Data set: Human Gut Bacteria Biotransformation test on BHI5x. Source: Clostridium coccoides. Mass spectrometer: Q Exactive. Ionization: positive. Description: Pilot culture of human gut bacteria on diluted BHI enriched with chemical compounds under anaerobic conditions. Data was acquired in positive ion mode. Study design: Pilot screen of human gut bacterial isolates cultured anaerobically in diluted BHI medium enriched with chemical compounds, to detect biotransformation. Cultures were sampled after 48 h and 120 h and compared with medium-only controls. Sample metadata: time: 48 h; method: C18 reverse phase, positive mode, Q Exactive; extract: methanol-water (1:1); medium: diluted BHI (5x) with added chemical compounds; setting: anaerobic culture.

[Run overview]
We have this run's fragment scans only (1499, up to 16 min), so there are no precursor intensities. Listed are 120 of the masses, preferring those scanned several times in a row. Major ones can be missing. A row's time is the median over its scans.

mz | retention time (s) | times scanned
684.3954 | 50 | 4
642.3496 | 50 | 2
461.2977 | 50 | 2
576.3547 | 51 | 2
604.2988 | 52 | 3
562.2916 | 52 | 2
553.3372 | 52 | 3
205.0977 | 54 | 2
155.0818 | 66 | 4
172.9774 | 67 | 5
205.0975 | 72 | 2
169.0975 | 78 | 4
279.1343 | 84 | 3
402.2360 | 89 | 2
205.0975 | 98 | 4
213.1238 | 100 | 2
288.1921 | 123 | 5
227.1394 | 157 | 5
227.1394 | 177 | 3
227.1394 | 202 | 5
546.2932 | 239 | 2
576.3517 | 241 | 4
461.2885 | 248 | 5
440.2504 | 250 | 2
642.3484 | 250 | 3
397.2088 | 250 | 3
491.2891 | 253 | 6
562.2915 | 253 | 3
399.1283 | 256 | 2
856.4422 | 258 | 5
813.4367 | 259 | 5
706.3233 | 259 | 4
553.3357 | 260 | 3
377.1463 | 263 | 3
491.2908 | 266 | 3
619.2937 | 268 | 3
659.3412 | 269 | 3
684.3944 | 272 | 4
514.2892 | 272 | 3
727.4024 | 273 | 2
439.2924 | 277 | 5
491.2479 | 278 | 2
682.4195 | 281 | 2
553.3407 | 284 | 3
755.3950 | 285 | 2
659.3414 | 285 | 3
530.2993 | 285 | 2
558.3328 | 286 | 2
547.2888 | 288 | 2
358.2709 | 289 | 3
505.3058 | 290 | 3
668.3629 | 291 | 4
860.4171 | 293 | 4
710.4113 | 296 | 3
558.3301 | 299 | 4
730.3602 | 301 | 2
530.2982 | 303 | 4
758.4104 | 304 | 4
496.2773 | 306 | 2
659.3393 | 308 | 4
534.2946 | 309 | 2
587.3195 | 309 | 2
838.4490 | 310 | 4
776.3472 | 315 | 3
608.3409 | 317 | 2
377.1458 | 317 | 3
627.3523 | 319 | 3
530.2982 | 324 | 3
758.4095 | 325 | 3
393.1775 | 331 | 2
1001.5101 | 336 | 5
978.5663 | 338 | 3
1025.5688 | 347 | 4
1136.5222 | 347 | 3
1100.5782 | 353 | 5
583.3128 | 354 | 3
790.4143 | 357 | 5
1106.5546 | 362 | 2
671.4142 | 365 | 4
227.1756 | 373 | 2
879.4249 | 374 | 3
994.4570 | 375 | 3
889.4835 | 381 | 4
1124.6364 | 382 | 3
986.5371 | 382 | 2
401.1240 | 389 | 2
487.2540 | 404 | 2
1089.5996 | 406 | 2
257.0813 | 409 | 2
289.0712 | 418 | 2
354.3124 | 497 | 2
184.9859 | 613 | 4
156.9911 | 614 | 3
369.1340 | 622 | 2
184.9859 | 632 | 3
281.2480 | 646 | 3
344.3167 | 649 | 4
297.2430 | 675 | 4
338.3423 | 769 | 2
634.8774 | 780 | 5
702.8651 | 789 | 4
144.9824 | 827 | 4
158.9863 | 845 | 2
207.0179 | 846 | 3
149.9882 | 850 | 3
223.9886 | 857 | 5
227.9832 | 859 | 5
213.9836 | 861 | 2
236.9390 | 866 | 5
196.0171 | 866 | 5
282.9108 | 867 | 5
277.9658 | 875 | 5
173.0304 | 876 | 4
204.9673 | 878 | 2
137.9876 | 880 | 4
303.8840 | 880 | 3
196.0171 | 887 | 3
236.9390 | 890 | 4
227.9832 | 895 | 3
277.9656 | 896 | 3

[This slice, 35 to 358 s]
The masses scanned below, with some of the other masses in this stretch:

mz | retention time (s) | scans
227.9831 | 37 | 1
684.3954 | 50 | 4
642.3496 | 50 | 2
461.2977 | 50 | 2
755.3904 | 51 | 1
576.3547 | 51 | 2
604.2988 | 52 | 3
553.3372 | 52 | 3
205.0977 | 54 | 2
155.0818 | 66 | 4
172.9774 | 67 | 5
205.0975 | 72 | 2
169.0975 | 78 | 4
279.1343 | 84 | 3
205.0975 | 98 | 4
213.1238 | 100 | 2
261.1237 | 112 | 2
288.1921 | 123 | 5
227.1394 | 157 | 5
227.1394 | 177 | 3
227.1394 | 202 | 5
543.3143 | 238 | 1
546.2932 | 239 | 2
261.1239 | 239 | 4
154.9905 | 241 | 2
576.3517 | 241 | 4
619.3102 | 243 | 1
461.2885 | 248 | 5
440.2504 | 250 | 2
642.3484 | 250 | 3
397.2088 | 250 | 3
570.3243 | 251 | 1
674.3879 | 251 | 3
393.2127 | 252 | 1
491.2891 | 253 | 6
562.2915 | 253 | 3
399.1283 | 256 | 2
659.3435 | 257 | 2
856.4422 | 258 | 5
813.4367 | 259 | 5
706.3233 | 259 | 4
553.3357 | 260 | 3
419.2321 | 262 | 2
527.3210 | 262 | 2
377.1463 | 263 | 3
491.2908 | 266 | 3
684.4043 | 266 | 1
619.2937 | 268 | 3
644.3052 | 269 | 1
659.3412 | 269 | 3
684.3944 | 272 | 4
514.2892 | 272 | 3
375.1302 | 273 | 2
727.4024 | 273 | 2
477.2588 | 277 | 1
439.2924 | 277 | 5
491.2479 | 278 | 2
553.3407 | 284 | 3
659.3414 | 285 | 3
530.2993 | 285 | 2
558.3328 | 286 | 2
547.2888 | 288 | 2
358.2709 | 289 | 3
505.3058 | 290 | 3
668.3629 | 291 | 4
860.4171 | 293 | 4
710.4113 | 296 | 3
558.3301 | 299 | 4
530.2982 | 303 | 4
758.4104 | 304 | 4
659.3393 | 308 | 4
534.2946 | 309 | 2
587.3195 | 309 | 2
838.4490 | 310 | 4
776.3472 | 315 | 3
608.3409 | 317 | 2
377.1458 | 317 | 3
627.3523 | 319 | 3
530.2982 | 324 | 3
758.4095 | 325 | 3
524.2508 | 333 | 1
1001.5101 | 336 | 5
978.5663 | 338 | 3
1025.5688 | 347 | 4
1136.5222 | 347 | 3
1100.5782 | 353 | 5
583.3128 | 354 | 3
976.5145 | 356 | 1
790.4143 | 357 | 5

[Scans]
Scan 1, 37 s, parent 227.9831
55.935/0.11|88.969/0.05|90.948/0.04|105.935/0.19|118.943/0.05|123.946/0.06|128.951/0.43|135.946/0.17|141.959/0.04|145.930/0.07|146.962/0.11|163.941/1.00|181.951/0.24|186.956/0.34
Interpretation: Likely inorganic or metal-containing ion.

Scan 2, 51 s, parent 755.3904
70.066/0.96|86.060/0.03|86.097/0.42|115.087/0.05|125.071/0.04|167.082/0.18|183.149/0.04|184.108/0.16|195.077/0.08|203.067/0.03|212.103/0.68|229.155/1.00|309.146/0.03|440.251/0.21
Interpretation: By mass alone: 167.082 C8H11N2O2+, 86.097 C5H12N+, 70.066 C4H8N+. Formula: undetermined. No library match.

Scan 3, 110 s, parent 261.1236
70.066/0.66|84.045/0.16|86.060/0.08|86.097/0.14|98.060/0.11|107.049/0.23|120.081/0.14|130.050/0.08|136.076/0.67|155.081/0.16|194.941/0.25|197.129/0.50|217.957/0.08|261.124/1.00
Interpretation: [M+H]+ of C14H16N2O3; probably cyclo(tyrosyl-prolyl), O=C1NC(Cc2ccc(O)cc2)C(=O)N2CCCC12 or a near isomer. Class: Carboxylic acids and derivatives.
Peak assignments: 70.066: C4H8N+ | 84.045: C4H6NO+ | 86.060: C4H8NO+ | 86.097: C5H12N+ | 98.060: C5H8NO+ | 107.049: C7H7O+ | 120.081: C8H10N+ | 130.050: C5H8NO3+ | 136.076: C8H10NO+ | 155.081: C7H11N2O2+ | 261.124: C14H17N2O3+ precursor

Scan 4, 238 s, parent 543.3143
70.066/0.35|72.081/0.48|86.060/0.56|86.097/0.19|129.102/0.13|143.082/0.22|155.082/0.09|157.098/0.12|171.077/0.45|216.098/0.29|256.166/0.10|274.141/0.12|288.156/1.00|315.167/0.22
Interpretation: Best ion formula, uncertain: C24H43N6O8+. This spectrum alone may not be enough to confirm it.
Peak assignments: 70.066: C4H8N+ | 72.081: C4H10N+ | 86.060: C4H8NO+ | 86.097: C5H12N+ | 129.102: C6H13N2O+ | 143.082: C6H11N2O2+ | 155.082: C7H11N2O2+ | 157.098: C7H13N2O2+ | 171.077: C7H11N2O3+ | 216.098: C8H14N3O4+ | 256.166: C12H22N3O3+ | 274.141: C11H20N3O5+ | 288.156: C12H22N3O5+ | 315.167: C13H23N4O5+

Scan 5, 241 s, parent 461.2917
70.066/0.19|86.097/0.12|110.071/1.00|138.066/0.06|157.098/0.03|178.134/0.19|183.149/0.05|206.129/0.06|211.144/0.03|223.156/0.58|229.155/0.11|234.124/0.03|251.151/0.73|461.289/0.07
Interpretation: By mass alone: 138.066 C6H8N3O+, 110.071 C5H8N3+, 86.097 C5H12N+, 70.066 C4H8N+. Formula candidates: C28H37N4O2+ 0.37. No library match.

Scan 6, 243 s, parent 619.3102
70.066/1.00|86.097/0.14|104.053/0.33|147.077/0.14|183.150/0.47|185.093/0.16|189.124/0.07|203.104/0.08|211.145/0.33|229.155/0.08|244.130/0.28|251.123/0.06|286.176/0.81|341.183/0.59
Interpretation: By mass alone: 147.077 C5H11N2O3+, 86.097 C5H12N+, 70.066 C4H8N+. Formula candidates: C29H43N6O9+ 0.14. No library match.

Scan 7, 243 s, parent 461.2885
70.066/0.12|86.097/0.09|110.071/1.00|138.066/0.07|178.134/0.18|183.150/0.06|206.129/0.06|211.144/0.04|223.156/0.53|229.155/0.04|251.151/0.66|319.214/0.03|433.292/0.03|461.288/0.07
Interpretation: By mass alone: 138.066 C6H8N3O+, 110.071 C5H8N3+, 86.097 C5H12N+, 70.066 C4H8N+. Formula candidates: C23H37N6O4+ 0.12. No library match.

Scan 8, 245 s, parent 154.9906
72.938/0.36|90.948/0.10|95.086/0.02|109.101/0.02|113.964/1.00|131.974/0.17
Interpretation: Likely inorganic or metal-containing ion.

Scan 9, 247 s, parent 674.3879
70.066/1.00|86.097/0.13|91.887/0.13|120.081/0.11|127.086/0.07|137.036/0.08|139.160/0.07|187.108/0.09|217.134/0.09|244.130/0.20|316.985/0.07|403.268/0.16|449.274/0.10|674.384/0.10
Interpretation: Tentatively CCC(C)C(NC(=O)C(CC(C)C)NC(=O)C1CCCN1C(=O)C(Cc1ccccc1)NC(=O)C(N)CC(N)=O)C(=O)NC(C)C(=O)O or a related isomer (C33H51N7O8, [M+H]+). Class: Polypeptides. This scan alone may not settle the call.
Peak assignments: 70.066: C4H8N+ | 86.097: C5H12N+ | 120.081: C8H10N+ | 127.086: C6H11N2O+ | 137.036: C6H5N2O2+ | 187.108: C8H15N2O3+ | 217.134: C13H17N2O+ | 244.130: C10H18N3O4+ | 674.384: C33H52N7O8+ precursor

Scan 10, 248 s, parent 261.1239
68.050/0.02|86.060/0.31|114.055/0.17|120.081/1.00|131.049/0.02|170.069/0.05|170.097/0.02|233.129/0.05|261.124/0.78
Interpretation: [M+H]+ of C14H16N2O3, probably cyclo(Phe-4-Hyp), O=C1C(Cc2ccccc2)N=C(O)C2CC(O)CN12. Class: Carboxylic acids and derivatives.
Possible structures for C14H16N2O3 [M+H]+ (probability): 0.73 cyclo(Phe-4-Hyp), O=C1C(Cc2ccccc2)N=C(O)C2CC(O)CN12 | 0.10 cyclo(-L-Phe-D-6-Hyp), O=C1C(Cc2ccccc2)N=C(O)C2(O)CCCN12 | 0.17 not listed
Peak assignments: 86.060: C4H8NO+ | 114.055: C5H8NO2+ | 120.081: C8H10N+ phenylalanine immonium | 233.129: C13H17N2O2+ (loss of CO) | 261.124: C14H17N2O3+ precursor

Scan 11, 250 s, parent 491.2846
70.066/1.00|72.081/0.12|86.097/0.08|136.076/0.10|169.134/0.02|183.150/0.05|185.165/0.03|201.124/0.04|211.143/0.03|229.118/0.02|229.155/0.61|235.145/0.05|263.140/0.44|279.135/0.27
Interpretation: By mass alone: 136.076 C8H10NO+, 86.097 C5H12N+, 72.081 C4H10N+, 70.066 C4H8N+. Formula: undetermined. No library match.

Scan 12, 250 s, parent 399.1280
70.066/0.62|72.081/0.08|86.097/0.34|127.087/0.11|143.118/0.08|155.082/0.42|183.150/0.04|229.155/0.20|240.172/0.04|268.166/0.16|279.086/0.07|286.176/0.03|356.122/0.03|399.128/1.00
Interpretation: [M+Na]+ of C17H20N4O6, probably Riboflavin, Cc1cc2nc3c(=O)[nH]c(=O)nc-3n(CC(O)C(O)C(O)CO)c2cc1C. Class: Pteridines and derivatives.
Possible structures for C17H20N4O6 [M+Na]+ (probability): 0.86 Riboflavin, Cc1cc2nc3c(=O)[nH]c(=O)nc-3n(CC(O)C(O)C(O)CO)c2cc1C | 0.14 not listed
Peak assignments: 70.066: C4H8N+ | 72.081: C4H10N+ | 86.097: C5H12N+ | 127.087: C6H11N2O+ | 143.118: C7H15N2O+ | 155.082: C7H11N2O2+ | 279.086: C13H12N4NaO2+ | 356.122: C16H19N3NaO5+ (loss of HNCO) | 399.128: C17H20N4NaO6+ precursor

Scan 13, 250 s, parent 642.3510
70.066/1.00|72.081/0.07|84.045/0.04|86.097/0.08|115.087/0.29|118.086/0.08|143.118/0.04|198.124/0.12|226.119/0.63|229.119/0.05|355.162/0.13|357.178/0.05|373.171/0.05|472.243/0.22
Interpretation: By mass alone: 118.086 C5H12NO2+, 115.087 C5H11N2O+, 86.097 C5H12N+, 72.081 C4H10N+, 70.066 C4H8N+. Formula: undetermined. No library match.

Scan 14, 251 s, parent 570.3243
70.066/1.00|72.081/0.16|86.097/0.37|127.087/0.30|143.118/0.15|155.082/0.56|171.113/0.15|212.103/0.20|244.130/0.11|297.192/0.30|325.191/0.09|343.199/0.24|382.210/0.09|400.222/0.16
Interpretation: Best ion formula, uncertain: C25H44N7O8+.
Peak assignments: 70.066: C4H8N+ | 72.081: C4H10N+ | 86.097: C5H12N+ | 127.087: C6H11N2O+ | 143.118: C7H15N2O+ | 155.082: C7H11N2O2+ | 171.113: C8H15N2O2+ | 212.103: C9H14N3O3+ | 244.130: C10H18N3O4+ | 297.192: C14H25N4O3+ | 343.199: C15H27N4O5+ | 382.210: C17H28N5O5+ | 400.222: C19H32N2O7+•

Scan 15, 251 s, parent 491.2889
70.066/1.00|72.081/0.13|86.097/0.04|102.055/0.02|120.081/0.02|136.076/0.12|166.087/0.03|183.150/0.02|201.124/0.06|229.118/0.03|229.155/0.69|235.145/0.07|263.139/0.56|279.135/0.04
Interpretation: Likely formula C25H38N4O6 ([M+H]+, ion C25H39N4O6+).
Possible structures for C25H38N4O6 [M+H]+ (probability): 0.18 tyrosyl-l-valyl-l-prolyl-l-leucine, CC(C)CC(NC(=O)C1CCCN1C(=O)C(NC(=O)C(N)Cc1ccc(O)cc1)C(C)C)C(=O)O | 0.03 CCC(C)C(NC(=O)C1CCCN1C(=O)C(NC(=O)C(N)Cc1ccc(O)cc1)C(C)C)C(=O)O (in silico) | 0.79 not listed
Peak assignments: 70.066: C4H8N+ | 72.081: C4H10N+ | 136.076: C8H10NO+ | 201.124: C9H17N2O3+ | 229.155: C11H21N2O3+ | 235.145: C13H19N2O2+ | 263.139: C14H19N2O3+

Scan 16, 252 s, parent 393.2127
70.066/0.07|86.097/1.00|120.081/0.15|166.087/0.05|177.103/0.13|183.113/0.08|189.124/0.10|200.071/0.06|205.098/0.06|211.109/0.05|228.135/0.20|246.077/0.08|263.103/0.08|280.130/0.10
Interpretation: Tentatively Leu-Asn-Phe, CC(C)CC(N)C(=O)NC(CC(N)=O)C(=O)NC(Cc1ccccc1)C(=O)O or a related isomer (C19H28N4O5, [M+H]+). Class: Polypeptides.
Possible structures for C19H28N4O5 [M+H]+ (probability): 0.30 Leu-Asn-Phe, CC(C)CC(N)C(=O)NC(CC(N)=O)C(=O)NC(Cc1ccccc1)C(=O)O | 0.10 Ile-Asn-Phe, CCC(C)C(N)C(=O)NC(CC(N)=O)C(=O)NC(Cc1ccccc1)C(=O)O | 0.60 not listed
Peak assignments: 70.066: C4H8N+ | 86.097: C5H12N+ | 120.081: C8H10N+ | 166.087: C9H12NO2+ | 177.103: C10H13N2O+ | 183.113: C9H15N2O2+ | 189.124: C8H17N2O3+ | 200.071: C12H10NO2+ | 205.098: C11H13N2O2+ | 211.109: C10H15N2O3+ | 228.135: C10H18N3O3+ | 246.077: C13H12NO4+ | 263.103: C13H15N2O4+ | 280.130: C13H18N3O4+

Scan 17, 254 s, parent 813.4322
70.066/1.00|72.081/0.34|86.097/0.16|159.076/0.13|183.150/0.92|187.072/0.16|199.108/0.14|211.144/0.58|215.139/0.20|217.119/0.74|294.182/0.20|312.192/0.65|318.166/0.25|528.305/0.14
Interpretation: By mass alone: 159.076 C6H11N2O3+, 86.097 C5H12N+, 72.081 C4H10N+, 70.066 C4H8N+. Formula: undetermined. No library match.

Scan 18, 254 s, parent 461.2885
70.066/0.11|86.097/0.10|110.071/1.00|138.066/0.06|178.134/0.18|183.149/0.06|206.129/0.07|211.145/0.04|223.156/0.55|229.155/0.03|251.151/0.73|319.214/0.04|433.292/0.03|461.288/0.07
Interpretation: By mass alone: 138.066 C6H8N3O+, 110.071 C5H8N3+, 86.097 C5H12N+, 70.066 C4H8N+. Formula candidates: C23H37N6O4+ 0.10. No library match.

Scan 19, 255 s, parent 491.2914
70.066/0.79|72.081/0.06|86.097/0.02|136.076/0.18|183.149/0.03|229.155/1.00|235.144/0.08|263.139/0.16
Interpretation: Formula candidates: C30H39N2O4+ 0.89. The first would be C30H38N2O4 as [M+H]+. Under C30H39N2O4+: fragment formulas: 263.139 C14H19N2O3+, 235.144 C13H19N2O2+, 229.155 C11H21N2O3+, 136.076 C8H10NO+, 72.081 C4H10N+, 70.066 C4H8N+. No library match.

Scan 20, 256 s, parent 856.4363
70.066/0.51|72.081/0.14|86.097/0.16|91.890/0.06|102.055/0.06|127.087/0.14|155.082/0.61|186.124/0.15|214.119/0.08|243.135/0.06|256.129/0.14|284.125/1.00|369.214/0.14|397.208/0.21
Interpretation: By mass alone: 155.082 C7H11N2O2+, 127.087 C6H11N2O+, 102.055 C4H8NO2+, 86.097 C5H12N+, 72.081 C4H10N+, 70.066 C4H8N+. Formula: undetermined. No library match.

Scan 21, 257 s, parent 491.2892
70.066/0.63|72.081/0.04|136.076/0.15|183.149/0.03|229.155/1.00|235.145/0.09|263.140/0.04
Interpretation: Best ion formula, uncertain: C25H39N4O6+.
Peak assignments: 70.066: C4H8N+ | 136.076: C8H10NO+ | 229.155: C11H21N2O3+ | 235.145: C13H19N2O2+ | 263.140: C14H19N2O3+

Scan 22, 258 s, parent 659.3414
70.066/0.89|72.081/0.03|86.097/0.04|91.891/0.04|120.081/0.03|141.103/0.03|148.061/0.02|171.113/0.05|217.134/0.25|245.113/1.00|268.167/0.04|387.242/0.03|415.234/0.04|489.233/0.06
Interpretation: Tentatively CC(NC(=O)C(N)C(C)C)C(=O)N1CCCC1C(=O)NC(Cc1ccccc1)C(=O)N1CCCC1C(=O)NC(CCC(=O)O)C(=O)O or a related isomer (C32H46N6O9, [M+H]+). Class: Carboxylic acids and derivatives.
Peak assignments: 70.066: C4H8N+ | 171.113: C8H15N2O2+ | 217.134: C13H17N2O+ | 245.113: C10H17N2O5+

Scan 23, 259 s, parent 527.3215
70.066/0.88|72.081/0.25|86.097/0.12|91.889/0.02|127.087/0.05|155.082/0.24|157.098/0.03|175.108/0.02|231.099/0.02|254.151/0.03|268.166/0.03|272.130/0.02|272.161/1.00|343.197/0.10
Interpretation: Best ion formula, uncertain: C24H43N6O7+.
Peak assignments: 70.066: C4H8N+ | 72.081: C4H10N+ | 86.097: C5H12N+ | 127.087: C6H11N2O+ | 155.082: C7H11N2O2+ | 272.161: C12H22N3O4+

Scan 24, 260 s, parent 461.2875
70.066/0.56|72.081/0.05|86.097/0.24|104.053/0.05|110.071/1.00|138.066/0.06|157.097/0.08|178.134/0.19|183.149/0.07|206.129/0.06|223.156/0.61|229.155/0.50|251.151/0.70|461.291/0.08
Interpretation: By mass alone: 157.097 C7H13N2O2+, 138.066 C6H8N3O+, 110.071 C5H8N3+, 86.097 C5H12N+, 70.066 C4H8N+. Formula: undetermined. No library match.

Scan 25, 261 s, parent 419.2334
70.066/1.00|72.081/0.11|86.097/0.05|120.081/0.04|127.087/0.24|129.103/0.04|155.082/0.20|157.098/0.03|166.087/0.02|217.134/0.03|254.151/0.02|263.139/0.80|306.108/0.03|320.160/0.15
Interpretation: Likely formula C18H34N4O5S ([M+H]+, ion C18H35N4O5S+). This scan alone may not settle the call.
Possible structures for C18H34N4O5S [M+H]+ (probability): 0.07 CSCCC(N)C(=O)NC(CC(C)C)C(=O)NCC(=O)NC(C(=O)O)C(C)C (in silico) | 0.05 CCC(C)C(NC(=O)C(N)CCSC)C(=O)NCC(=O)NC(C(=O)O)C(C)C (in silico) | 0.88 not listed
Peak assignments: 70.066: C4H8N+ | 72.081: C4H10N+ | 86.097: C5H12N+ | 120.081: C8H10N+ | 127.087: C6H11N2O+ | 129.103: C6H13N2O+ | 155.082: C7H11N2O2+

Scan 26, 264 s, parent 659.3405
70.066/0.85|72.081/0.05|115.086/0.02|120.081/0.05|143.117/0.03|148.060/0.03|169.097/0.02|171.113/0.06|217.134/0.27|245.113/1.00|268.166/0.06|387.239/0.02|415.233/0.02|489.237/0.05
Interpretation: Tentatively CC(NC(=O)C(N)C(C)C)C(=O)N1CCCC1C(=O)NC(Cc1ccccc1)C(=O)N1CCCC1C(=O)NC(CCC(=O)O)C(=O)O or a related isomer (C32H46N6O9, [M+H]+). Class: Carboxylic acids and derivatives.
Peak assignments: 70.066: C4H8N+ | 72.081: C4H10N+ | 120.081: C8H10N+ | 171.113: C8H15N2O2+ | 217.134: C13H17N2O+ | 245.113: C10H17N2O5+ | 268.166: C13H22N3O3+

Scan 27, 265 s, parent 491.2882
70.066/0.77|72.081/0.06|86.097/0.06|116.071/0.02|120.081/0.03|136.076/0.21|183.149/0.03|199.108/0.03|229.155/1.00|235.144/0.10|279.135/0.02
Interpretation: Best ion formula, uncertain: C25H39N4O6+.
Peak assignments: 70.066: C4H8N+ | 72.081: C4H10N+ | 86.097: C5H12N+ | 136.076: C8H10NO+ | 229.155: C11H21N2O3+ | 235.144: C13H19N2O2+

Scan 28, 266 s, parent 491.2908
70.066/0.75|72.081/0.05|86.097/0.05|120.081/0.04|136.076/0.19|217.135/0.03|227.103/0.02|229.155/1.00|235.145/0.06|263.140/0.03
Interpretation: By mass alone: 136.076 C8H10NO+, 72.081 C4H10N+, 70.066 C4H8N+. Formula candidates: C30H39N2O4+ 0.32. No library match.

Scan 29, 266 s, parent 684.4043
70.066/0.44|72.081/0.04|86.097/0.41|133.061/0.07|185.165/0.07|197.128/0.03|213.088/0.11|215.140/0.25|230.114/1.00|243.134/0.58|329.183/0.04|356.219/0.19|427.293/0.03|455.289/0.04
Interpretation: By mass alone: 86.097 C5H12N+, 70.066 C4H8N+. Formula: undetermined. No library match.

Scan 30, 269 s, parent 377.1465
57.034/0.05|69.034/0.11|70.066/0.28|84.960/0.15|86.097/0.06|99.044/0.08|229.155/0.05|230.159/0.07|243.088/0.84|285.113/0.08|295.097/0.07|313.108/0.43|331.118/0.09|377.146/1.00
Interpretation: [M+H]+ of C17H20N4O6, probably Riboflavin, Cc1cc2nc3c(=O)[nH]c(=O)nc-3n(CC(O)C(O)C(O)CO)c2cc1C. Class: Pteridines and derivatives.
Possible structures for C17H20N4O6 [M+H]+ (probability): 0.89 Riboflavin, Cc1cc2nc3c(=O)[nH]c(=O)nc-3n(CC(O)C(O)C(O)CO)c2cc1C | 0.11 not listed
Peak assignments: 57.034: C3H5O+ | 69.034: C4H5O+ | 70.066: C4H8N+ | 86.097: C5H12N+ | 99.044: C5H7O2+ | 243.088: C12H11N4O2+ | 377.146: C17H21N4O6+ precursor

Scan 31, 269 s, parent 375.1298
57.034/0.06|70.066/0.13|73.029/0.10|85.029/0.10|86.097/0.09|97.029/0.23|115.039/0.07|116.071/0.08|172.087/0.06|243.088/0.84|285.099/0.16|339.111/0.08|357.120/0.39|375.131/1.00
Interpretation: Likely formula C17H18N4O6 ([M+H]+, ion C17H19N4O6+). Class: Pteridines and derivatives.
Peak assignments: 57.034: C3H5O+ | 70.066: C4H8N+ | 73.029: C3H5O2+ | 85.029: C4H5O2+ | 86.097: C5H12N+ | 97.029: C5H5O2+ | 115.039: C5H7O3+ | 116.071: C5H10NO2+ | 172.087: C10H10N3+ | 243.088: C12H11N4O2+ | 285.099: C14H13N4O3+ (loss of C3H6O3) | 357.120: C17H17N4O5+ (loss of H2O) | 375.131: C17H19N4O6+ precursor

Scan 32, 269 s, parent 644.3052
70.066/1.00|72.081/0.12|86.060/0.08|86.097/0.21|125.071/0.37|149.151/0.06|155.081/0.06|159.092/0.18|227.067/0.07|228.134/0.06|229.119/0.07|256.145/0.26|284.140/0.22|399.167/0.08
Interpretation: Likely formula C30H41N7O9 ([M+H]+, ion C30H42N7O9+).
Possible structures for C30H41N7O9 [M+H]+ (probability): 0.19 CC(C)C(NC(=O)C(CCC(N)=O)NC(=O)C(CC(=O)O)NC(=O)C(Cc1c[nH]c2ccccc12)NC(=O)C1CCCN1)C(=O)O (in silico) | 0.81 not listed
Peak assignments: 70.066: C4H8N+ | 72.081: C4H10N+ | 86.060: C4H8NO+ | 86.097: C5H12N+ | 125.071: C6H9N2O+ | 155.081: C7H11N2O2+ | 159.092: C10H11N2+ | 228.134: C10H18N3O3+ | 229.119: C10H17N2O4+ | 256.145: C15H18N3O+ | 284.140: C16H18N3O2+ | 399.167: C20H23N4O5+

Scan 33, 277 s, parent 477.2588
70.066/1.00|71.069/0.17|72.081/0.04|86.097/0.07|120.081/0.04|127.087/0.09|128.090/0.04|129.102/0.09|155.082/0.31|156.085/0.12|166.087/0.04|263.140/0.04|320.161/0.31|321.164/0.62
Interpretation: By mass alone: 155.082 C7H11N2O2+, 129.102 C6H13N2O+, 127.087 C6H11N2O+, 86.097 C5H12N+, 70.066 C4H8N+. Formula: undetermined. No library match.

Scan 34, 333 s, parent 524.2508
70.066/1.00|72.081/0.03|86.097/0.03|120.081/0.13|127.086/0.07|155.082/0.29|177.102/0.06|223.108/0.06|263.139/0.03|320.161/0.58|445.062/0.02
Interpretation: Likely formula C27H33N5O6 ([M+H]+, ion C27H34N5O6+). Class: Polypeptides.
Possible structures for C27H33N5O6 [M+H]+ (probability): 0.21 NCC(=O)NC(Cc1ccccc1)C(=O)N1CCCC1C(=O)NCC(=O)NC(Cc1ccccc1)C(=O)O (in silico) | 0.79 not listed
Peak assignments: 70.066: C4H8N+ | 120.081: C8H10N+ | 127.086: C6H11N2O+ | 155.082: C7H11N2O2+ | 177.102: C10H13N2O+ | 223.108: C11H15N2O3+ | 320.161: C16H22N3O4+

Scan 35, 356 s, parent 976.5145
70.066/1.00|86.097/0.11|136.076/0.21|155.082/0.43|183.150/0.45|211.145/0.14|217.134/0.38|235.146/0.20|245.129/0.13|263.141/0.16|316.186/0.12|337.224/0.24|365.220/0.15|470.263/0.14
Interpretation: Likely formula C49H69N9O12 ([M+H]+, ion C49H70N9O12+).
Possible structures for C49H69N9O12 [M+H]+ (probability): 0.11 CCC(C)C(NC(=O)C1CCCN1C(=O)CNC(=O)C1CCCN1C(=O)C(Cc1ccccc1)NC(=O)C1CCCN1C(=O)C(NC(=O)C(N)Cc1ccc(O)cc1)C(C)C)C(=O)NC(CO)C(=O)O (in silico) | 0.89 not listed
Peak assignments: 70.066: C4H8N+ | 86.097: C5H12N+ | 136.076: C8H10NO+ | 155.082: C7H11N2O2+ | 183.150: C10H19N2O+ | 211.145: C11H19N2O2+ | 217.134: C13H17N2O+ | 245.129: C14H17N2O2+ | 337.224: C17H29N4O3+

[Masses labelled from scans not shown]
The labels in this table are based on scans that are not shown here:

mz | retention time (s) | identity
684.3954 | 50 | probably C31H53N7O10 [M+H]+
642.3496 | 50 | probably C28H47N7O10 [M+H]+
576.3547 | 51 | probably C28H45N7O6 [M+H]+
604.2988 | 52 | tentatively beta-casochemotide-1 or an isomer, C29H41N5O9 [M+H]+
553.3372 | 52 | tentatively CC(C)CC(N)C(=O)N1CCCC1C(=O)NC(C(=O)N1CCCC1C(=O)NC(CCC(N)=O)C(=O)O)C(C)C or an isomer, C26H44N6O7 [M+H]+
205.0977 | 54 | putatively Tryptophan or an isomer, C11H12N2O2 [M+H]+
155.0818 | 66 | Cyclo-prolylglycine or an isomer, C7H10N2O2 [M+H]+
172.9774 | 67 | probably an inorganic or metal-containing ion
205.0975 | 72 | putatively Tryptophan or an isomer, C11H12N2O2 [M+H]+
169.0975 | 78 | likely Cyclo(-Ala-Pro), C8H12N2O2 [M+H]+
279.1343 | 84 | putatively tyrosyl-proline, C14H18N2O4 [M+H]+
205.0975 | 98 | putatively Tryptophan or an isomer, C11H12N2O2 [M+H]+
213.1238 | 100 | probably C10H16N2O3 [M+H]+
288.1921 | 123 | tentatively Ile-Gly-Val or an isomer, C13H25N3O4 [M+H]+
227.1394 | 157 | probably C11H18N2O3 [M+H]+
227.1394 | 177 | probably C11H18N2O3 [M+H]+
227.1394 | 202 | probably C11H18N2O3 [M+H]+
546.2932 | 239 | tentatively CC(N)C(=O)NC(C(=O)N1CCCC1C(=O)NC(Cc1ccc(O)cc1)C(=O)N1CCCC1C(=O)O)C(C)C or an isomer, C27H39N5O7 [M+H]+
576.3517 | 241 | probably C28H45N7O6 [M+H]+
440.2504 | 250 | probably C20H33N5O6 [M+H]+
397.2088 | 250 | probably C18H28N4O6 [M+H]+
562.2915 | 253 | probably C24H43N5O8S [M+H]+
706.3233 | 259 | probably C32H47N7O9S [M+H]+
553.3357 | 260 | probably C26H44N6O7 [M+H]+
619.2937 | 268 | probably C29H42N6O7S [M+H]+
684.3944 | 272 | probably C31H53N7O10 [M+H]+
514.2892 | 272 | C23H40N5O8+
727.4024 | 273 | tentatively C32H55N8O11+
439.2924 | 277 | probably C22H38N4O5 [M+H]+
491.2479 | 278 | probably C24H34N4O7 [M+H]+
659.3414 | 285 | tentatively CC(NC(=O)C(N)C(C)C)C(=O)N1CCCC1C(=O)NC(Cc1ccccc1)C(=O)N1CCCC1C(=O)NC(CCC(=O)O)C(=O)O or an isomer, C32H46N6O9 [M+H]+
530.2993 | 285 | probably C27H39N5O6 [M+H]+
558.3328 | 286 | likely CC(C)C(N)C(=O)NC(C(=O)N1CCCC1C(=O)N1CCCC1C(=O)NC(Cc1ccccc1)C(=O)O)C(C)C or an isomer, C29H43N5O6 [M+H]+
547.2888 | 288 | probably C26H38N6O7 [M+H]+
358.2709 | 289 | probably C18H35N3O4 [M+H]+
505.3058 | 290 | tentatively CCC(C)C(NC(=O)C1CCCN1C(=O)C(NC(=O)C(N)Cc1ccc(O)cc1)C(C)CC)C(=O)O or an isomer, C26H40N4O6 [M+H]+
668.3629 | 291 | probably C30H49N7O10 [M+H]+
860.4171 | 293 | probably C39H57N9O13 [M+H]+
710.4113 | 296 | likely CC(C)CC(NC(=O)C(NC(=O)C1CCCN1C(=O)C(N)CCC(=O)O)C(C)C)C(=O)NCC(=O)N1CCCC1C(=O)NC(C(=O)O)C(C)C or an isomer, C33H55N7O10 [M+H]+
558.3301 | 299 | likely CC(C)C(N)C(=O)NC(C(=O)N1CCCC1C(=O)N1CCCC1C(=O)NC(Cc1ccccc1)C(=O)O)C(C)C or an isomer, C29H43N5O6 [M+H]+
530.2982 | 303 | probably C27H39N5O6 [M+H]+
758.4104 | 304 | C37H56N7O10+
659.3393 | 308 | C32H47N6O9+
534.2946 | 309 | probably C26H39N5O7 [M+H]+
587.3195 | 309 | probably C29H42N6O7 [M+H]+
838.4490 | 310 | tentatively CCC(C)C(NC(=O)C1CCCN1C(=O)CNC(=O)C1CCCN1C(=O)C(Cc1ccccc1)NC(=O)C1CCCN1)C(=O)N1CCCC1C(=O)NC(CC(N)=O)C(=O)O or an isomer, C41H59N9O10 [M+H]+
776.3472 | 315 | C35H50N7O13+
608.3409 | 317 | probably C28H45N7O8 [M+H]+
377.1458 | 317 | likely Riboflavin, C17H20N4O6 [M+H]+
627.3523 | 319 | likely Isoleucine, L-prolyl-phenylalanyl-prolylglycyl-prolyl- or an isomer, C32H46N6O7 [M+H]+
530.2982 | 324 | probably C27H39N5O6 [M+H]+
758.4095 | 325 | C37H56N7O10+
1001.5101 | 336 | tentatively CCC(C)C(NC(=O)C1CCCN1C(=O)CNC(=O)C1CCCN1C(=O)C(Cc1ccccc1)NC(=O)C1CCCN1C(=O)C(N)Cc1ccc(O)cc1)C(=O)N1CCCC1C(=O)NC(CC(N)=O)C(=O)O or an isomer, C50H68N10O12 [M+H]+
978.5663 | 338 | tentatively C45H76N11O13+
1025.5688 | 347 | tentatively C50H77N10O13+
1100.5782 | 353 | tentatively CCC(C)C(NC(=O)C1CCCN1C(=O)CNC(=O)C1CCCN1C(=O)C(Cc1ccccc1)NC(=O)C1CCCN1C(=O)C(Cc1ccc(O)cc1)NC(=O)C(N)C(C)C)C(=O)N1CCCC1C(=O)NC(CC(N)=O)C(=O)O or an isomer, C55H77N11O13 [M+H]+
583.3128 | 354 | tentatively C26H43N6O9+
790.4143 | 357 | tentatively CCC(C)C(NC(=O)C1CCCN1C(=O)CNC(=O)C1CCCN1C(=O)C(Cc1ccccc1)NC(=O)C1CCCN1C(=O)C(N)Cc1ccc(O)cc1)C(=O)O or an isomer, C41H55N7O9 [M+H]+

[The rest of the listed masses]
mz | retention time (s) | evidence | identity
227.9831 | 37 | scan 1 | probably an inorganic or metal-containing ion
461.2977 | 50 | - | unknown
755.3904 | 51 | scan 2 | unknown
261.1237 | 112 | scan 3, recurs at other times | likely cyclo(tyrosyl-prolyl) or an isomer, C14H16N2O3 [M+H]+ (perhaps background, or a peak's tail)
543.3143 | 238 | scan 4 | tentatively C24H43N6O8+
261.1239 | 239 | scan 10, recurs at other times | likely cyclo(Phe-4-Hyp), C14H16N2O3 [M+H]+ (perhaps background, or a peak's tail)
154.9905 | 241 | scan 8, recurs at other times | probably an inorganic or metal-containing ion (perhaps background, or a peak's tail)
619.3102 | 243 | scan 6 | unknown
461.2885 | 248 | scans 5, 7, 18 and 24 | unknown
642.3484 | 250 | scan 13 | unknown
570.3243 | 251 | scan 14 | tentatively C25H44N7O8+
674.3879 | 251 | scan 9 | tentatively CCC(C)C(NC(=O)C(CC(C)C)NC(=O)C1CCCN1C(=O)C(Cc1ccccc1)NC(=O)C(N)CC(N)=O)C(=O)NC(C)C(=O)O or an isomer, C33H51N7O8 [M+H]+
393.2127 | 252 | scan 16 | tentatively Leu-Asn-Phe or an isomer, C19H28N4O5 [M+H]+
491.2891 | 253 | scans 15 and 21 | probably C25H38N4O6 [M+H]+
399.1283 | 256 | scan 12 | likely Riboflavin, C17H20N4O6 [M+Na]+
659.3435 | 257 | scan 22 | tentatively CC(NC(=O)C(N)C(C)C)C(=O)N1CCCC1C(=O)NC(Cc1ccccc1)C(=O)N1CCCC1C(=O)NC(CCC(=O)O)C(=O)O or an isomer, C32H46N6O9 [M+H]+
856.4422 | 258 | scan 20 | unknown
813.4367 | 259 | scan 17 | unknown
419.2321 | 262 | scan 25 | probably C18H34N4O5S [M+H]+
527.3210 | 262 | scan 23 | tentatively C24H43N6O7+
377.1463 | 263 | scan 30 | likely Riboflavin, C17H20N4O6 [M+H]+
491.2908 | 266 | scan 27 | tentatively C25H39N4O6+
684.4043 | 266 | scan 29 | unknown
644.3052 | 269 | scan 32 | probably C30H41N7O9 [M+H]+
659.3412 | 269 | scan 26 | tentatively CC(NC(=O)C(N)C(C)C)C(=O)N1CCCC1C(=O)NC(Cc1ccccc1)C(=O)N1CCCC1C(=O)NC(CCC(=O)O)C(=O)O or an isomer, C32H46N6O9 [M+H]+
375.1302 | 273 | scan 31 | probably C17H18N4O6 [M+H]+
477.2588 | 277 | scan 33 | unknown
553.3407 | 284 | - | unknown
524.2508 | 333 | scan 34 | probably C27H33N5O6 [M+H]+
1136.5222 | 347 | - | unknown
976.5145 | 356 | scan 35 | probably C49H69N9O12 [M+H]+